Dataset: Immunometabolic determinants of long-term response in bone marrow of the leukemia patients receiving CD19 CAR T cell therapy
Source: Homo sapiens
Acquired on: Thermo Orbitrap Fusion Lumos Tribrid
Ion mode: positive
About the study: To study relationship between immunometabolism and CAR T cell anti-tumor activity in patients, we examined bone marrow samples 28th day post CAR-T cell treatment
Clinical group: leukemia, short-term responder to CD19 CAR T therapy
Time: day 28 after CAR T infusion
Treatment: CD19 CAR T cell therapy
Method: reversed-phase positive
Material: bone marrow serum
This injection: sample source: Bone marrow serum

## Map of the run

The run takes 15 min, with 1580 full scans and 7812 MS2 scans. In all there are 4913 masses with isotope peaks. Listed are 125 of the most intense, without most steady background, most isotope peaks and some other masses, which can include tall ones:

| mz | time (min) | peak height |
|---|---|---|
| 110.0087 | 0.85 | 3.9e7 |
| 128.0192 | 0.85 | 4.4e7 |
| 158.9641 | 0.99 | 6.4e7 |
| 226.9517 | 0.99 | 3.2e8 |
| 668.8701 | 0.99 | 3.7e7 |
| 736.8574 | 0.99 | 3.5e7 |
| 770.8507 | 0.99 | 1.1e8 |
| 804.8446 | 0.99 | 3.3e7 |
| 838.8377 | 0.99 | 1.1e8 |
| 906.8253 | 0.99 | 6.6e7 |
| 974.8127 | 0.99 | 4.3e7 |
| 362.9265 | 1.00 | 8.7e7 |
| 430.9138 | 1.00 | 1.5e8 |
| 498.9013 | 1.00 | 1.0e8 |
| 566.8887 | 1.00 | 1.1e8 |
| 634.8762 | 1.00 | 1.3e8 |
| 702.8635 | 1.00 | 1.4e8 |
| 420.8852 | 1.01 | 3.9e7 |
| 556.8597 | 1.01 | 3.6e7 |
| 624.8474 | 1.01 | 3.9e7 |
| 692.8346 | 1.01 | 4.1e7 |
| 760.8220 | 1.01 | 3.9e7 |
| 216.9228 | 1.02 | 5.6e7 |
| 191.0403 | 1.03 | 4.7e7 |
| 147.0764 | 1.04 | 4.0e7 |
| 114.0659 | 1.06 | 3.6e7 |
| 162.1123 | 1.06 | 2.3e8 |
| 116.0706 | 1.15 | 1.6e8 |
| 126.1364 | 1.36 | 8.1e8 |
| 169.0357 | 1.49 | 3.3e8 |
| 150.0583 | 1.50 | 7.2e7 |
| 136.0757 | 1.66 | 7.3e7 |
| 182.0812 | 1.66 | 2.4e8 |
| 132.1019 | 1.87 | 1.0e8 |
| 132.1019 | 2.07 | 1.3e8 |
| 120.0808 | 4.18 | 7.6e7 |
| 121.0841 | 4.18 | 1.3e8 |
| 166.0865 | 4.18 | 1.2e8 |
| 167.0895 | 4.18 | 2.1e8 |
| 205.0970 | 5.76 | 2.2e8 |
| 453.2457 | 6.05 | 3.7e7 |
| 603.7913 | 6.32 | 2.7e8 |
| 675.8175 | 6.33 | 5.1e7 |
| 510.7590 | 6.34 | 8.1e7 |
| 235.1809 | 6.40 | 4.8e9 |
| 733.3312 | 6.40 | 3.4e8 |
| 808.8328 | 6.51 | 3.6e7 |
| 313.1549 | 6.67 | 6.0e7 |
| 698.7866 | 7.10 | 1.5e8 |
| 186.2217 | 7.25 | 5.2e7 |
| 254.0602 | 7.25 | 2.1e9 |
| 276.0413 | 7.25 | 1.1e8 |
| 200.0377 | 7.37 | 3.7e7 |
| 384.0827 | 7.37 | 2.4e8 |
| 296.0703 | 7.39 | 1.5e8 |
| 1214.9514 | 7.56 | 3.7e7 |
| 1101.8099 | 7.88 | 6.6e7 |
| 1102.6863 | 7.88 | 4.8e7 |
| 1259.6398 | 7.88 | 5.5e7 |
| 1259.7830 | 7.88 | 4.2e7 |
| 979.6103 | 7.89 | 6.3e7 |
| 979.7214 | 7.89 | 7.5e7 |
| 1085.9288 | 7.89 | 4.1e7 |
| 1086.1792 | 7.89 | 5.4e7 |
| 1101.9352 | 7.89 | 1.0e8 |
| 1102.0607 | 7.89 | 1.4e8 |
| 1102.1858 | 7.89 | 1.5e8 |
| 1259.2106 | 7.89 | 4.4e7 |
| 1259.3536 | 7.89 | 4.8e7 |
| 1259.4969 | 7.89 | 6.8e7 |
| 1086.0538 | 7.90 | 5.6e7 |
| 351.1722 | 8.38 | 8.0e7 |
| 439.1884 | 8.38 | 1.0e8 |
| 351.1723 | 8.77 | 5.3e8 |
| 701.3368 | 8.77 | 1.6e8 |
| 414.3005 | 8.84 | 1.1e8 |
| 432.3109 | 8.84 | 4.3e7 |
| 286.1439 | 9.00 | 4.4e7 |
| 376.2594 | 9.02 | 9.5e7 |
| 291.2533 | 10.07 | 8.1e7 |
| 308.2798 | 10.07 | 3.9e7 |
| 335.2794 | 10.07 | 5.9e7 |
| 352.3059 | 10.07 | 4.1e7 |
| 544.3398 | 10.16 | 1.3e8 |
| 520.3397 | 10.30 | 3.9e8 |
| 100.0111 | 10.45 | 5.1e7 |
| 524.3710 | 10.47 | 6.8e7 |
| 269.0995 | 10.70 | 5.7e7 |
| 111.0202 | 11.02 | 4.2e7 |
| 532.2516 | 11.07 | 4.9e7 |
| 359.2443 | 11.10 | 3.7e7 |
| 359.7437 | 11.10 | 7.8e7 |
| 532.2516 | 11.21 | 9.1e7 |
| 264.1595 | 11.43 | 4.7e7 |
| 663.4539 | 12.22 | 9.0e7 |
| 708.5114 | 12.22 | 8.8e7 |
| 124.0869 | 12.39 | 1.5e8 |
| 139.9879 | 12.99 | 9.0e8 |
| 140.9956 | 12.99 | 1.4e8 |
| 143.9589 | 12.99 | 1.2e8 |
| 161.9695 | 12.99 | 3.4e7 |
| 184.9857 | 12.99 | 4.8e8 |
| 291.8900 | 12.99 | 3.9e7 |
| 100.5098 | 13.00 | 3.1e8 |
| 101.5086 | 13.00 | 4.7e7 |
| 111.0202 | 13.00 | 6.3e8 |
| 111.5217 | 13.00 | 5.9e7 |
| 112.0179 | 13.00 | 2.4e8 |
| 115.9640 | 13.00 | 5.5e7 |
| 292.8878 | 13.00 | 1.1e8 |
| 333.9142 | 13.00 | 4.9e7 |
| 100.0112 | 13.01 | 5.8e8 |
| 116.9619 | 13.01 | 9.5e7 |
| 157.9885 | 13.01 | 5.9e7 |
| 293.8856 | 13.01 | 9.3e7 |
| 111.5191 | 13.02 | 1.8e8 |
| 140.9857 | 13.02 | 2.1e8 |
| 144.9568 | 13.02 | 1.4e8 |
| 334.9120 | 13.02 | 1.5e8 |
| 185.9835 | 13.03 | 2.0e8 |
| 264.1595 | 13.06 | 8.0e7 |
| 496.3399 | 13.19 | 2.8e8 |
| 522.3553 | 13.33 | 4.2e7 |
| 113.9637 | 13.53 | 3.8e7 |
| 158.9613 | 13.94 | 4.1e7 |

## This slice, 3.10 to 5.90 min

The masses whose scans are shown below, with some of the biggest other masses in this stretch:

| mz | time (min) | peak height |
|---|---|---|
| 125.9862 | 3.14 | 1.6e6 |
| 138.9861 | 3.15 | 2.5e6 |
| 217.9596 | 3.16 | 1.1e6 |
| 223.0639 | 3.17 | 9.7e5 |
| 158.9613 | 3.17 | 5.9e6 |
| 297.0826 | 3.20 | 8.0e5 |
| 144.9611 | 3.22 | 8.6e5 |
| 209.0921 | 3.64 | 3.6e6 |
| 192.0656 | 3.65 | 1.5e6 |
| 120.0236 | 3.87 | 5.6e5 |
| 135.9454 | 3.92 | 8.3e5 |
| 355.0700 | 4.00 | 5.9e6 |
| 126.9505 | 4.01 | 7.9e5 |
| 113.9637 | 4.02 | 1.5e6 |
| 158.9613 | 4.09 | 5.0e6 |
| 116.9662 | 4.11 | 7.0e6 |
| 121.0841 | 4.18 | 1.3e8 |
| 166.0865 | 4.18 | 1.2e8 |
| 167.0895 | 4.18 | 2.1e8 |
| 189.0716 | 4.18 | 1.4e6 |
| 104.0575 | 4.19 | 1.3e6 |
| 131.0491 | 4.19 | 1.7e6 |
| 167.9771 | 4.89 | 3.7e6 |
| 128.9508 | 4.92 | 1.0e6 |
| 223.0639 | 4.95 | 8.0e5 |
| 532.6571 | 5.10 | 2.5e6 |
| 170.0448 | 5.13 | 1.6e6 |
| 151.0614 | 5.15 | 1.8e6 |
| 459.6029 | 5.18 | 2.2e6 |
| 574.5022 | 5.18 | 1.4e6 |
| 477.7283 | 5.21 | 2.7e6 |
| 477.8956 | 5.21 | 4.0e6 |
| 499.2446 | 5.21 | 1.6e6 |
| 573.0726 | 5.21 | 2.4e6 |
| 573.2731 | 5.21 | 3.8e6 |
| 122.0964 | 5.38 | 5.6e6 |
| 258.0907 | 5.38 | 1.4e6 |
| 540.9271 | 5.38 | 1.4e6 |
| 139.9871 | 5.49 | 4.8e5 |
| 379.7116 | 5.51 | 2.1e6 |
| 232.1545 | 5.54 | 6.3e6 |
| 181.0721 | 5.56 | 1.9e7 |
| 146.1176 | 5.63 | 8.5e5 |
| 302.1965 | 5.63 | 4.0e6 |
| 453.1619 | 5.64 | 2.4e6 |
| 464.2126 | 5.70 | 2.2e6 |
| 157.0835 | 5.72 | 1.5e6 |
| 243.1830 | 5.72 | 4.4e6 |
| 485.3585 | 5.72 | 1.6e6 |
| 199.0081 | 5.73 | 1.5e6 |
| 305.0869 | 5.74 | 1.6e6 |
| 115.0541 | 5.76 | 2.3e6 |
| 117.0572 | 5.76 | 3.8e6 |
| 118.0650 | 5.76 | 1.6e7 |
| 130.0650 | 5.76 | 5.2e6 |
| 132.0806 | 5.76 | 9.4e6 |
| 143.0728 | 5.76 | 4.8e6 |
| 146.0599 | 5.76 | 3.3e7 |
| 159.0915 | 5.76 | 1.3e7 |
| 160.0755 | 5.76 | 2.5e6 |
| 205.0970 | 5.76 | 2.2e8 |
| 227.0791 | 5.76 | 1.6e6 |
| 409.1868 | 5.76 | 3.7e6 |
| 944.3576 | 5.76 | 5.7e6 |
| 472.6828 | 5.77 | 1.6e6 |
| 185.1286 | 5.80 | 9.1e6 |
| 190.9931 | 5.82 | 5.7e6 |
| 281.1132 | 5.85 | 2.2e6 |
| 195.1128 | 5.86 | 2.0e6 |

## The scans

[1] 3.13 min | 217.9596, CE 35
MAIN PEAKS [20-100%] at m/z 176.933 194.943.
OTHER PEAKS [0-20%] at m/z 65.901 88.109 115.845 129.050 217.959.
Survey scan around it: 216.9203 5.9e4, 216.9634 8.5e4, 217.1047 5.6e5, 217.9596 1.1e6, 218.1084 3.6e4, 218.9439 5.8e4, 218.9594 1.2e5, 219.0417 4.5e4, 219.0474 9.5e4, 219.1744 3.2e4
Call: Reads as salt cluster ion (C4H7NO3NaK2+).

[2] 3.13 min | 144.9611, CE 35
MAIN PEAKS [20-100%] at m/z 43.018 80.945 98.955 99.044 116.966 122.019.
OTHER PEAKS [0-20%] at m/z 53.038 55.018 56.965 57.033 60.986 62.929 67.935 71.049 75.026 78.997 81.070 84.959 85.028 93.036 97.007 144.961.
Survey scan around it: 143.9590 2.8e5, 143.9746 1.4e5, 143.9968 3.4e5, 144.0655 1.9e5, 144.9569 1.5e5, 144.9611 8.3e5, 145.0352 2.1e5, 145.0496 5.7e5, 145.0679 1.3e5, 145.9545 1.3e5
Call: Neutral losses: CO to 116.966, CH2O2 to 98.955, CH2O2 + H2O to 80.945. No formula scored well. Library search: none. The spectrum may be mixed.

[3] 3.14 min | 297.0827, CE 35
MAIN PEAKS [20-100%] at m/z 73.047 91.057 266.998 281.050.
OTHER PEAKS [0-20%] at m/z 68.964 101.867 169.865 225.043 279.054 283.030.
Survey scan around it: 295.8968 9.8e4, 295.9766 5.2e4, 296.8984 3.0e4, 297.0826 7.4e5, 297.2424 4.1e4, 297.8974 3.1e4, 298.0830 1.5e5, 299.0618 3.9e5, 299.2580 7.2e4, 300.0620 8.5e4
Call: Reads as iron adduct ion (FeC10H25O4S+).

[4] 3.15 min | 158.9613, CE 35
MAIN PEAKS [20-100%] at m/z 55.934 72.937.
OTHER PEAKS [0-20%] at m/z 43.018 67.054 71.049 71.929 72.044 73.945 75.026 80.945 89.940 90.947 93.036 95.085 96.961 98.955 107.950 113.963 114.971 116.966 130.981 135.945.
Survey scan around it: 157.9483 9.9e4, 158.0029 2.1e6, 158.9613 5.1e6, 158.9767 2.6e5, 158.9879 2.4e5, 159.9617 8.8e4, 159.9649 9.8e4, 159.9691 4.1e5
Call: Reads as salt cluster ion.

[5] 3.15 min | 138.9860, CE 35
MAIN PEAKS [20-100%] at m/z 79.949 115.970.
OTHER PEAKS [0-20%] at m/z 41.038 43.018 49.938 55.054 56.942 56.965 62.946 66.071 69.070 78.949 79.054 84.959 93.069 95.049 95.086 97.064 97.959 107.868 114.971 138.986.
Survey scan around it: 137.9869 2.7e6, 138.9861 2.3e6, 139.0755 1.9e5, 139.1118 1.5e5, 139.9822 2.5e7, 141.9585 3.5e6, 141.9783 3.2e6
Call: Reads as inorganic or metal-containing ion.

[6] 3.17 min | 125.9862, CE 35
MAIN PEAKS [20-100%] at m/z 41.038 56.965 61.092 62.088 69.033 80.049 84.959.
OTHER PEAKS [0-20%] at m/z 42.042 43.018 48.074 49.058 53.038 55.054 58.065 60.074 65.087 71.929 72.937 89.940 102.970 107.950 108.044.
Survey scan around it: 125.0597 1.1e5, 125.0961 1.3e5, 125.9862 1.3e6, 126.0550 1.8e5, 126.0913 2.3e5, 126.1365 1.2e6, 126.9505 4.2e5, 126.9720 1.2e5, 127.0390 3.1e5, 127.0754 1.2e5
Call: Reads as calcium adduct ion (CaC3H4NO2+). The spectrum may be mixed.

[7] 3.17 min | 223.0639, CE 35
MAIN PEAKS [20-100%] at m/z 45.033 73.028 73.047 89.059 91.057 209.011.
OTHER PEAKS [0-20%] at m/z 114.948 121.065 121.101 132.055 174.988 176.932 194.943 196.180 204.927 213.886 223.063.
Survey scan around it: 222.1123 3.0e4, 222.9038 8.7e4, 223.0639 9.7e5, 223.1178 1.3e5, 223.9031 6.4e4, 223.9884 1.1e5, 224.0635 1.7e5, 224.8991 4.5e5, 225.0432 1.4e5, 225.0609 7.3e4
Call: Fragments with one fitting formula: 132.055 C7H6N3+, 121.065 C8H9O+, 89.059 C4H9O2+, 73.028 C3H5O2+, 45.033 C2H5O+. No formula scored well. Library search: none.

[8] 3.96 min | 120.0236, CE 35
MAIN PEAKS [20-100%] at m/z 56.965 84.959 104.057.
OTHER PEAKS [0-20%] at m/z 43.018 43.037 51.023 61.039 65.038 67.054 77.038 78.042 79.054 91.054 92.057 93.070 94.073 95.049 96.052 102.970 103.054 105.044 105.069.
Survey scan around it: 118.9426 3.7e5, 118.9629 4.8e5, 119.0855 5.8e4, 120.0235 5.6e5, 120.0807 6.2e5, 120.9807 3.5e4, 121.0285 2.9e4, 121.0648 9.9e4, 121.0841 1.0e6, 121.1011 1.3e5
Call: No formula scored well. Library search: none. The spectrum may be mixed.

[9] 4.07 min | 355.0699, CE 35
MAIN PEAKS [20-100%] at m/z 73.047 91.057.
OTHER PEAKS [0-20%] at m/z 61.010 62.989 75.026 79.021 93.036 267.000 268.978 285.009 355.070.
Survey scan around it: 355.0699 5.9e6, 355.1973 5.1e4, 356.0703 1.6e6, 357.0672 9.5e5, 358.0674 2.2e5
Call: Reads as siloxane background ion.

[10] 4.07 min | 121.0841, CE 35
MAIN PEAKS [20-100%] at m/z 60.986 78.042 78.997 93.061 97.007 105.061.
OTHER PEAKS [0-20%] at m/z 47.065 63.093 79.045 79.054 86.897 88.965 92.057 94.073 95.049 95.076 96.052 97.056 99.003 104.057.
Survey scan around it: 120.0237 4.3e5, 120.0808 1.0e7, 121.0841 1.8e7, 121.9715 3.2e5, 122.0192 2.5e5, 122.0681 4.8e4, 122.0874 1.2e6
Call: Ion formula probably C8H10N+. What was isolated is the M+1 isotope of that ion.

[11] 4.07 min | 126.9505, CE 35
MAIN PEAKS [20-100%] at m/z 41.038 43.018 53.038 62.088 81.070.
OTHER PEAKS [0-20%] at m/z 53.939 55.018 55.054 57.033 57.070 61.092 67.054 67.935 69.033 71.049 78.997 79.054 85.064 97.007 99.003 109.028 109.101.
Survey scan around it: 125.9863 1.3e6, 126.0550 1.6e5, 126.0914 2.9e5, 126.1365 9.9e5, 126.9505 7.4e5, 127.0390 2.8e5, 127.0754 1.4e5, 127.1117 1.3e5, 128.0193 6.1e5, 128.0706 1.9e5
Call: No formula scored well. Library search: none. The spectrum may be mixed.

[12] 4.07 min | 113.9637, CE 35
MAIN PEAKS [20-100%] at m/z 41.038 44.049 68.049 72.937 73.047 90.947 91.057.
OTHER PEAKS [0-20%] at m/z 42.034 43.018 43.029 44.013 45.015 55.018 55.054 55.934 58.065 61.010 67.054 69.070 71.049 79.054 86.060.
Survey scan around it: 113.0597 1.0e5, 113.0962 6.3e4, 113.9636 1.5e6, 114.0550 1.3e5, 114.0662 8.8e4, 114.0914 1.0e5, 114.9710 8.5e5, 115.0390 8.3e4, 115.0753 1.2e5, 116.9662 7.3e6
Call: No formula scored well. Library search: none.

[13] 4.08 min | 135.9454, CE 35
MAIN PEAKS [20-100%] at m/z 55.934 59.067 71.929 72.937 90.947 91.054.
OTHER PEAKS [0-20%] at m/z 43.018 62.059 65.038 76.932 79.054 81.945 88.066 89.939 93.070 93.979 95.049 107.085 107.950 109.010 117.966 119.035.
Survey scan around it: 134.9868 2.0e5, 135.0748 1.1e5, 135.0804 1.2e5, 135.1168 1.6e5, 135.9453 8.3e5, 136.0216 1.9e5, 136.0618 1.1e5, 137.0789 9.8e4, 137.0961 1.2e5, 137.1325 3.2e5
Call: Reads as inorganic or metal-containing ion.

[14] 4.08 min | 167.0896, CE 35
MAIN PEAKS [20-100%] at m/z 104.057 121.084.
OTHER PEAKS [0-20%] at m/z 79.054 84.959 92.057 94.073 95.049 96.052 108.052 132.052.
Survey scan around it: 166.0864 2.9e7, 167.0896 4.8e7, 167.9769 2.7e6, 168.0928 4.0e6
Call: The ion is C9H12NO2+. What was isolated is the M+1 isotope of that ion.

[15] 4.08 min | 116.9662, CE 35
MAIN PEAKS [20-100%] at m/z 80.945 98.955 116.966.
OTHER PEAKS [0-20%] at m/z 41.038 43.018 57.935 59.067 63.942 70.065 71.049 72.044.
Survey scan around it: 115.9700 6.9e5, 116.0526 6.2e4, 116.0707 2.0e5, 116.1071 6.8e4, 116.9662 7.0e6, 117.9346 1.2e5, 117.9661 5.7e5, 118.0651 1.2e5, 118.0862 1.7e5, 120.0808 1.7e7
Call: Reads as inorganic or metal-containing ion.

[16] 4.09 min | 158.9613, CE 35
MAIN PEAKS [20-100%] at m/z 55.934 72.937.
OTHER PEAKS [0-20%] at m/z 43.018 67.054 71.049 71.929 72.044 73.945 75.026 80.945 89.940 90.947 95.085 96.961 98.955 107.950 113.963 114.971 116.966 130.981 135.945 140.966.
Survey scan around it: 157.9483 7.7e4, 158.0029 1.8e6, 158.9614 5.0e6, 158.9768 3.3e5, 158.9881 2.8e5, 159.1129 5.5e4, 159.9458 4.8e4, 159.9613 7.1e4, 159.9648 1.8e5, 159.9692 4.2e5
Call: Reads as salt cluster ion.

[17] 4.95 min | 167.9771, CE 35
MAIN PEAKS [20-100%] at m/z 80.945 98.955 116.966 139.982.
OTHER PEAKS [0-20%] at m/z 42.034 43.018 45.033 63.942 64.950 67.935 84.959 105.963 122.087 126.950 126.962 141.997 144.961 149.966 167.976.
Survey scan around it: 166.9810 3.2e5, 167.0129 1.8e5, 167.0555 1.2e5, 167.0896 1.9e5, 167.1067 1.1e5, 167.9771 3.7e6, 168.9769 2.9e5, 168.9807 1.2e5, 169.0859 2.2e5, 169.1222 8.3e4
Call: Reads as inorganic or metal-containing ion.

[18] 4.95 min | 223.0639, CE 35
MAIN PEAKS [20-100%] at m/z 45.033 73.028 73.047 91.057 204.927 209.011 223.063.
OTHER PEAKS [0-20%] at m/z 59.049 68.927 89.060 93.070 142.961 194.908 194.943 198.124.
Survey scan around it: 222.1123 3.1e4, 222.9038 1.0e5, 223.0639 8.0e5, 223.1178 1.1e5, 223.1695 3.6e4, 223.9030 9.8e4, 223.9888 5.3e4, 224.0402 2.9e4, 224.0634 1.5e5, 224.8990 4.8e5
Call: Fragments with one fitting formula: 93.070 C7H9+, 89.060 C4H9O2+, 73.028 C3H5O2+, 59.049 C3H7O+, 45.033 C2H5O+. No formula scored well. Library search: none.

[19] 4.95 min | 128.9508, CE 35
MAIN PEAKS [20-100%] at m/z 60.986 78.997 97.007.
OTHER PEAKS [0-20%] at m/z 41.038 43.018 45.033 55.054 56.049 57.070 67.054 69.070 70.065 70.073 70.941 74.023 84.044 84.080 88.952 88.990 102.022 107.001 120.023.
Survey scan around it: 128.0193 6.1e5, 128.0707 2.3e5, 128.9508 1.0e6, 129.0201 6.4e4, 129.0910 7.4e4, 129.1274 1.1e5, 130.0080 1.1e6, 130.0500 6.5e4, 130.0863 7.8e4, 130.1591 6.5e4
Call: No formula scored well. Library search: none.

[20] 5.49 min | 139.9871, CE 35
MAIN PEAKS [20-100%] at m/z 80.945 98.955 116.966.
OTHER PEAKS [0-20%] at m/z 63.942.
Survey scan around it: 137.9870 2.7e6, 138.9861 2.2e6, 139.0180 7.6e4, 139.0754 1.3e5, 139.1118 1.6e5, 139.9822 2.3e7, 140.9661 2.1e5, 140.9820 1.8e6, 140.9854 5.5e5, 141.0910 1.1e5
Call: Reads as inorganic or metal-containing ion. The spectrum may be mixed.

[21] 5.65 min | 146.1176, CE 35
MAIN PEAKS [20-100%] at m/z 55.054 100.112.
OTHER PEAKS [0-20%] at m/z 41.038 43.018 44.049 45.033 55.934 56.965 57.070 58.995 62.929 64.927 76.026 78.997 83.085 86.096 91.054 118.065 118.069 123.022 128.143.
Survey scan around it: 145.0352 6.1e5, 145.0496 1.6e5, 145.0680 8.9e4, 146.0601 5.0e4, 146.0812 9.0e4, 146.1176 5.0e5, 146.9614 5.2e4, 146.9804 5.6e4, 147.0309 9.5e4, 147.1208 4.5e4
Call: The ion is C7H16NO2+. Class: Carboxylic acids and derivatives.
Peak formulas, by exact mass: m/z 41.038 C3H5+; m/z 43.018 C2H3O+; m/z 44.049 C2H6N+; m/z 55.054 C4H7+ (C3H9NO2 lost); m/z 57.070 C4H9+ (C3H7NO2 lost); m/z 83.085 C6H11+ (CH5NO2 lost); m/z 100.112 C6H14N+ (CH2O2 lost)

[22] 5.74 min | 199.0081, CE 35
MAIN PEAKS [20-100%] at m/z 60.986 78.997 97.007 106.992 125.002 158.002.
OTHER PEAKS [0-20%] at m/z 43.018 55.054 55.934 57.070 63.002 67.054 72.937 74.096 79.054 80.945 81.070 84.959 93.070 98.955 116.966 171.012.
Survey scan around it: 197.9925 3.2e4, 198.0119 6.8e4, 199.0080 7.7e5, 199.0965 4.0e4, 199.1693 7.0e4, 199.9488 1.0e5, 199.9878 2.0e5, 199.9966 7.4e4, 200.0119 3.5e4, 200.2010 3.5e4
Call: No formula scored well. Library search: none.

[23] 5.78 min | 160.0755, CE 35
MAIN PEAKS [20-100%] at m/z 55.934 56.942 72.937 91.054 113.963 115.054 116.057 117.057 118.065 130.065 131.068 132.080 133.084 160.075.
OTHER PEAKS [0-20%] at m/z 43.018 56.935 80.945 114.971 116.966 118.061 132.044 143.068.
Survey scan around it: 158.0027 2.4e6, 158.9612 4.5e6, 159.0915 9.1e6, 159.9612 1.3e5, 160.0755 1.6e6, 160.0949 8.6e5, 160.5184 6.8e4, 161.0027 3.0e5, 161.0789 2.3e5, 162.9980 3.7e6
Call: The ion is C10H10NO+.
Structure candidates for C10H9NO [M+H]+, most likely first: Indole-3-acetaldehyde, O=CCc1c[nH]c2ccccc12 0.16; other 0.84
Peak formulas, by exact mass: m/z 43.018 C2H3O+; m/z 91.054 C7H7+ (C3H3NO lost); m/z 115.054 C9H7+ (CH3NO lost); m/z 117.057 C8H7N+•; m/z 118.065 C8H8N+ (C2H2O lost); m/z 130.065 C9H8N+ (CH2O lost); m/z 132.044 C8H6NO+ (C2H4 lost); m/z 132.080 C9H10N+ (CO lost); m/z 160.075 precursor

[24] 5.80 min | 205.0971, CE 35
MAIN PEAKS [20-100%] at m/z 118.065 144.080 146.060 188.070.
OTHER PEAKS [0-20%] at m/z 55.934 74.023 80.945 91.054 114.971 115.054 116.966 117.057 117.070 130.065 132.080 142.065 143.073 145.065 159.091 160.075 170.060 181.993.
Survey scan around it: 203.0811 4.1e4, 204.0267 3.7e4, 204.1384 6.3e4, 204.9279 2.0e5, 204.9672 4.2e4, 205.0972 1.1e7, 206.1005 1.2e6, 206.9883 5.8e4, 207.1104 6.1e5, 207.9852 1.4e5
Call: The ion is C11H13N2O2+. Class: Indoles and derivatives.
Peak formulas, by exact mass: m/z 74.023 C2H4NO2+; m/z 91.054 C7H7+; m/z 115.054 C9H7+ (C2H6N2O2 lost); m/z 117.070 C9H9+ (C2H4N2O2 lost); m/z 118.065 C8H8N+ (C3H5NO2 lost); m/z 130.065 C9H8N+ (C2H5NO2 lost); m/z 132.080 C9H10N+ (C2H3NO2 lost); m/z 142.065 C10H8N+ (CH5NO2 lost); m/z 144.080 C10H10N+ (CH3NO2 lost); m/z 146.060 C9H8NO+ (C2H5NO lost); m/z 159.091 C10H11N2+ (CH2O2 lost); m/z 170.060 C11H8NO+ (H2O + NH3 lost); m/z 188.070 C11H10NO2+ (NH3 lost)

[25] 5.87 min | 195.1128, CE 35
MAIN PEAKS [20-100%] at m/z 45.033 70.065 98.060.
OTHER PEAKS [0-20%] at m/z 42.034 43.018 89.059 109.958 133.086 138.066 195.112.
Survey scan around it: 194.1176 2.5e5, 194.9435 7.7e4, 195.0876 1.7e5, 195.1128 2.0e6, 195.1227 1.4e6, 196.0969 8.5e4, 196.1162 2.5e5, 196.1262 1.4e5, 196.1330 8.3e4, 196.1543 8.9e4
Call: C10H15N2O2+; most likely C10H14N2O2 as [M+H]+. No structure assigned.
Structure candidates for C10H14N2O2 [M+H]+, most likely first: O=C1C2CCCN2C(=O)C2CCCN12 0.46; C=CCC1NC(=O)C2CCCN2C1=O 0.05; other 0.49
Peak formulas, by exact mass: m/z 42.034 C2H4N+; m/z 45.033 C2H5O+; m/z 70.065 C4H8N+; m/z 98.060 C5H8NO+ (C5H7NO lost); m/z 195.112 precursor

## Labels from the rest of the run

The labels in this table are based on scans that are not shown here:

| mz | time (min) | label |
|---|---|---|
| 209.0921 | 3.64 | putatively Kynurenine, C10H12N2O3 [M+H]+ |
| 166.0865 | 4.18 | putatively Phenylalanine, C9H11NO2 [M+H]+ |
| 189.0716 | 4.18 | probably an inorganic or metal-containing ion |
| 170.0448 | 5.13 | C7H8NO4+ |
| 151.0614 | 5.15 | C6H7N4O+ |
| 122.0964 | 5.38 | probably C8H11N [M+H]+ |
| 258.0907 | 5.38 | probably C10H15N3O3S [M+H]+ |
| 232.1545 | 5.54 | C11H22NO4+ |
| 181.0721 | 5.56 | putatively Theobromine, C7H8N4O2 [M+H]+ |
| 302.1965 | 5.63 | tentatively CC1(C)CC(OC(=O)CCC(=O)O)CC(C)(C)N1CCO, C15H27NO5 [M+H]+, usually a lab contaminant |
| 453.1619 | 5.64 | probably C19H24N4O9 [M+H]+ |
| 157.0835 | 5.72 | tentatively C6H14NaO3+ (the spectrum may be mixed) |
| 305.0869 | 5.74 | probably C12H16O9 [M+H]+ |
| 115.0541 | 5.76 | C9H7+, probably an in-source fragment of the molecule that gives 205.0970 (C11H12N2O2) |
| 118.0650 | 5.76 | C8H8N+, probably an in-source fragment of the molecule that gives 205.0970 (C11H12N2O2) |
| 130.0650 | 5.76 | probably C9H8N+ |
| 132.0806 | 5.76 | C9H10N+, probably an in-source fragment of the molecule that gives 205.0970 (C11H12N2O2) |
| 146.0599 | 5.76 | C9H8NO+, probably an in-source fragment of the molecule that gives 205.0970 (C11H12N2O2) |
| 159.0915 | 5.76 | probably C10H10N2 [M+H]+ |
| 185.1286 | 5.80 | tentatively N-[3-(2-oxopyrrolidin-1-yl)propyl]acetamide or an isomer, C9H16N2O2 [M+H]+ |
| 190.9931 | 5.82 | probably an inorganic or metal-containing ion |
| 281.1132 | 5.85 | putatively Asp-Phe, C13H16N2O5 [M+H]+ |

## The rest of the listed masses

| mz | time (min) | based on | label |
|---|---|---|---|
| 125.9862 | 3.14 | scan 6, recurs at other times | probably a calcium adduct ion (perhaps background, or a peak's tail) |
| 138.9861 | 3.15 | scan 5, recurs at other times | probably an inorganic or metal-containing ion (perhaps background, or a peak's tail) |
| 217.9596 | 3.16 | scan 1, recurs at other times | probably a salt cluster ion (perhaps background, or a peak's tail) |
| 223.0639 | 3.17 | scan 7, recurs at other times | unknown (perhaps background, or a peak's tail) |
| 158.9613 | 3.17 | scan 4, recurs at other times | probably a salt cluster ion (perhaps background, or a peak's tail) |
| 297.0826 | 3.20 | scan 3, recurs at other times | probably an iron adduct ion (perhaps background, or a peak's tail) |
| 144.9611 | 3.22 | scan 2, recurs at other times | unknown (perhaps background, or a peak's tail) |
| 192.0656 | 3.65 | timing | probably [M+H-NH3]+ of the molecule that gives 209.0921 (putatively Kynurenine) |
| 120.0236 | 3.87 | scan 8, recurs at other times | unknown (perhaps background, or a peak's tail) |
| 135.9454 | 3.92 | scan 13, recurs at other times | probably an inorganic or metal-containing ion (perhaps background, or a peak's tail) |
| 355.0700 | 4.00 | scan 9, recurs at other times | probably a siloxane background ion (perhaps background, or a peak's tail) |
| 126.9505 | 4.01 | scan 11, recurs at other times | unknown (perhaps background, or a peak's tail) |
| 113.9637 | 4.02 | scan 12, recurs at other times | unknown (perhaps background, or a peak's tail) |
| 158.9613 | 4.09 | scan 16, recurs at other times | probably a salt cluster ion (perhaps background, or a peak's tail) |
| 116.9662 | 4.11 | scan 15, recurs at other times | probably an inorganic or metal-containing ion (perhaps background, or a peak's tail) |
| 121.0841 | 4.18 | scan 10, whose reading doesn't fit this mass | unknown |
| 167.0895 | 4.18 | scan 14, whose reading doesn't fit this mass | unknown |
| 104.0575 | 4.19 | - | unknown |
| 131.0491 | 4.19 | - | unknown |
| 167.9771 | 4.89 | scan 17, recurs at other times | probably an inorganic or metal-containing ion (perhaps background, or a peak's tail) |
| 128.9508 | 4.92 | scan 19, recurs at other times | unknown (perhaps background, or a peak's tail) |
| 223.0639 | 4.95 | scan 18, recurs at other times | unknown (perhaps background, or a peak's tail) |
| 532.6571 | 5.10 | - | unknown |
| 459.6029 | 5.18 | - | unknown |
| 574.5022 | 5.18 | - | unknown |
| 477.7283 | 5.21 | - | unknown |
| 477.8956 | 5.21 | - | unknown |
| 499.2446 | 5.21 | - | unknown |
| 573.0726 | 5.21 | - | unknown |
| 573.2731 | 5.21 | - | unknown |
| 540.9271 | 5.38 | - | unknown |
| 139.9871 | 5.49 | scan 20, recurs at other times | probably an inorganic or metal-containing ion (perhaps background, or a peak's tail) |
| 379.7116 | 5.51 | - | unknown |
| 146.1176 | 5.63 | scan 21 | C7H16NO2+ |
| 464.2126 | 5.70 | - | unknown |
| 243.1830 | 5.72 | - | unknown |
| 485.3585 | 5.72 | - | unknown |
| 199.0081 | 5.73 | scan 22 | unknown |
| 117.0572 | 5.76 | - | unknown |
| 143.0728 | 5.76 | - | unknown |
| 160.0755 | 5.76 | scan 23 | C10H10NO+ |
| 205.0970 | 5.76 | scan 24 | C11H13N2O2+, which with 227.0791, 409.1868, 115.0541, 118.0650, 132.0806 and 146.0599 fits [M+H]+ of C11H12N2O2 |
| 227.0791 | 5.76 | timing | probably [M+Na]+ of the molecule that gives 205.0970 (C11H12N2O2) |
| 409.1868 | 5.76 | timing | probably [2M+H]+ of the molecule that gives 205.0970 (C11H12N2O2) |
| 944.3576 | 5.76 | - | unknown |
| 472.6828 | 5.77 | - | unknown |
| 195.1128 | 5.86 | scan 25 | probably C10H14N2O2 [M+H]+ |

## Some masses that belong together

- At 3.64 min, 2 masses probably come from one molecule, putatively Kynurenine (C10H12N2O3): 209.0921 [M+H]+ and 192.0656 [M+H-NH3]+.
- At 5.76 min, 7 masses probably come from one molecule, C11H12N2O2: 205.0970 [M+H]+, 227.0791 [M+Na]+, 409.1868 [2M+H]+, 115.0541 fragment, 118.0650 fragment, 132.0806 fragment and 146.0599 fragment.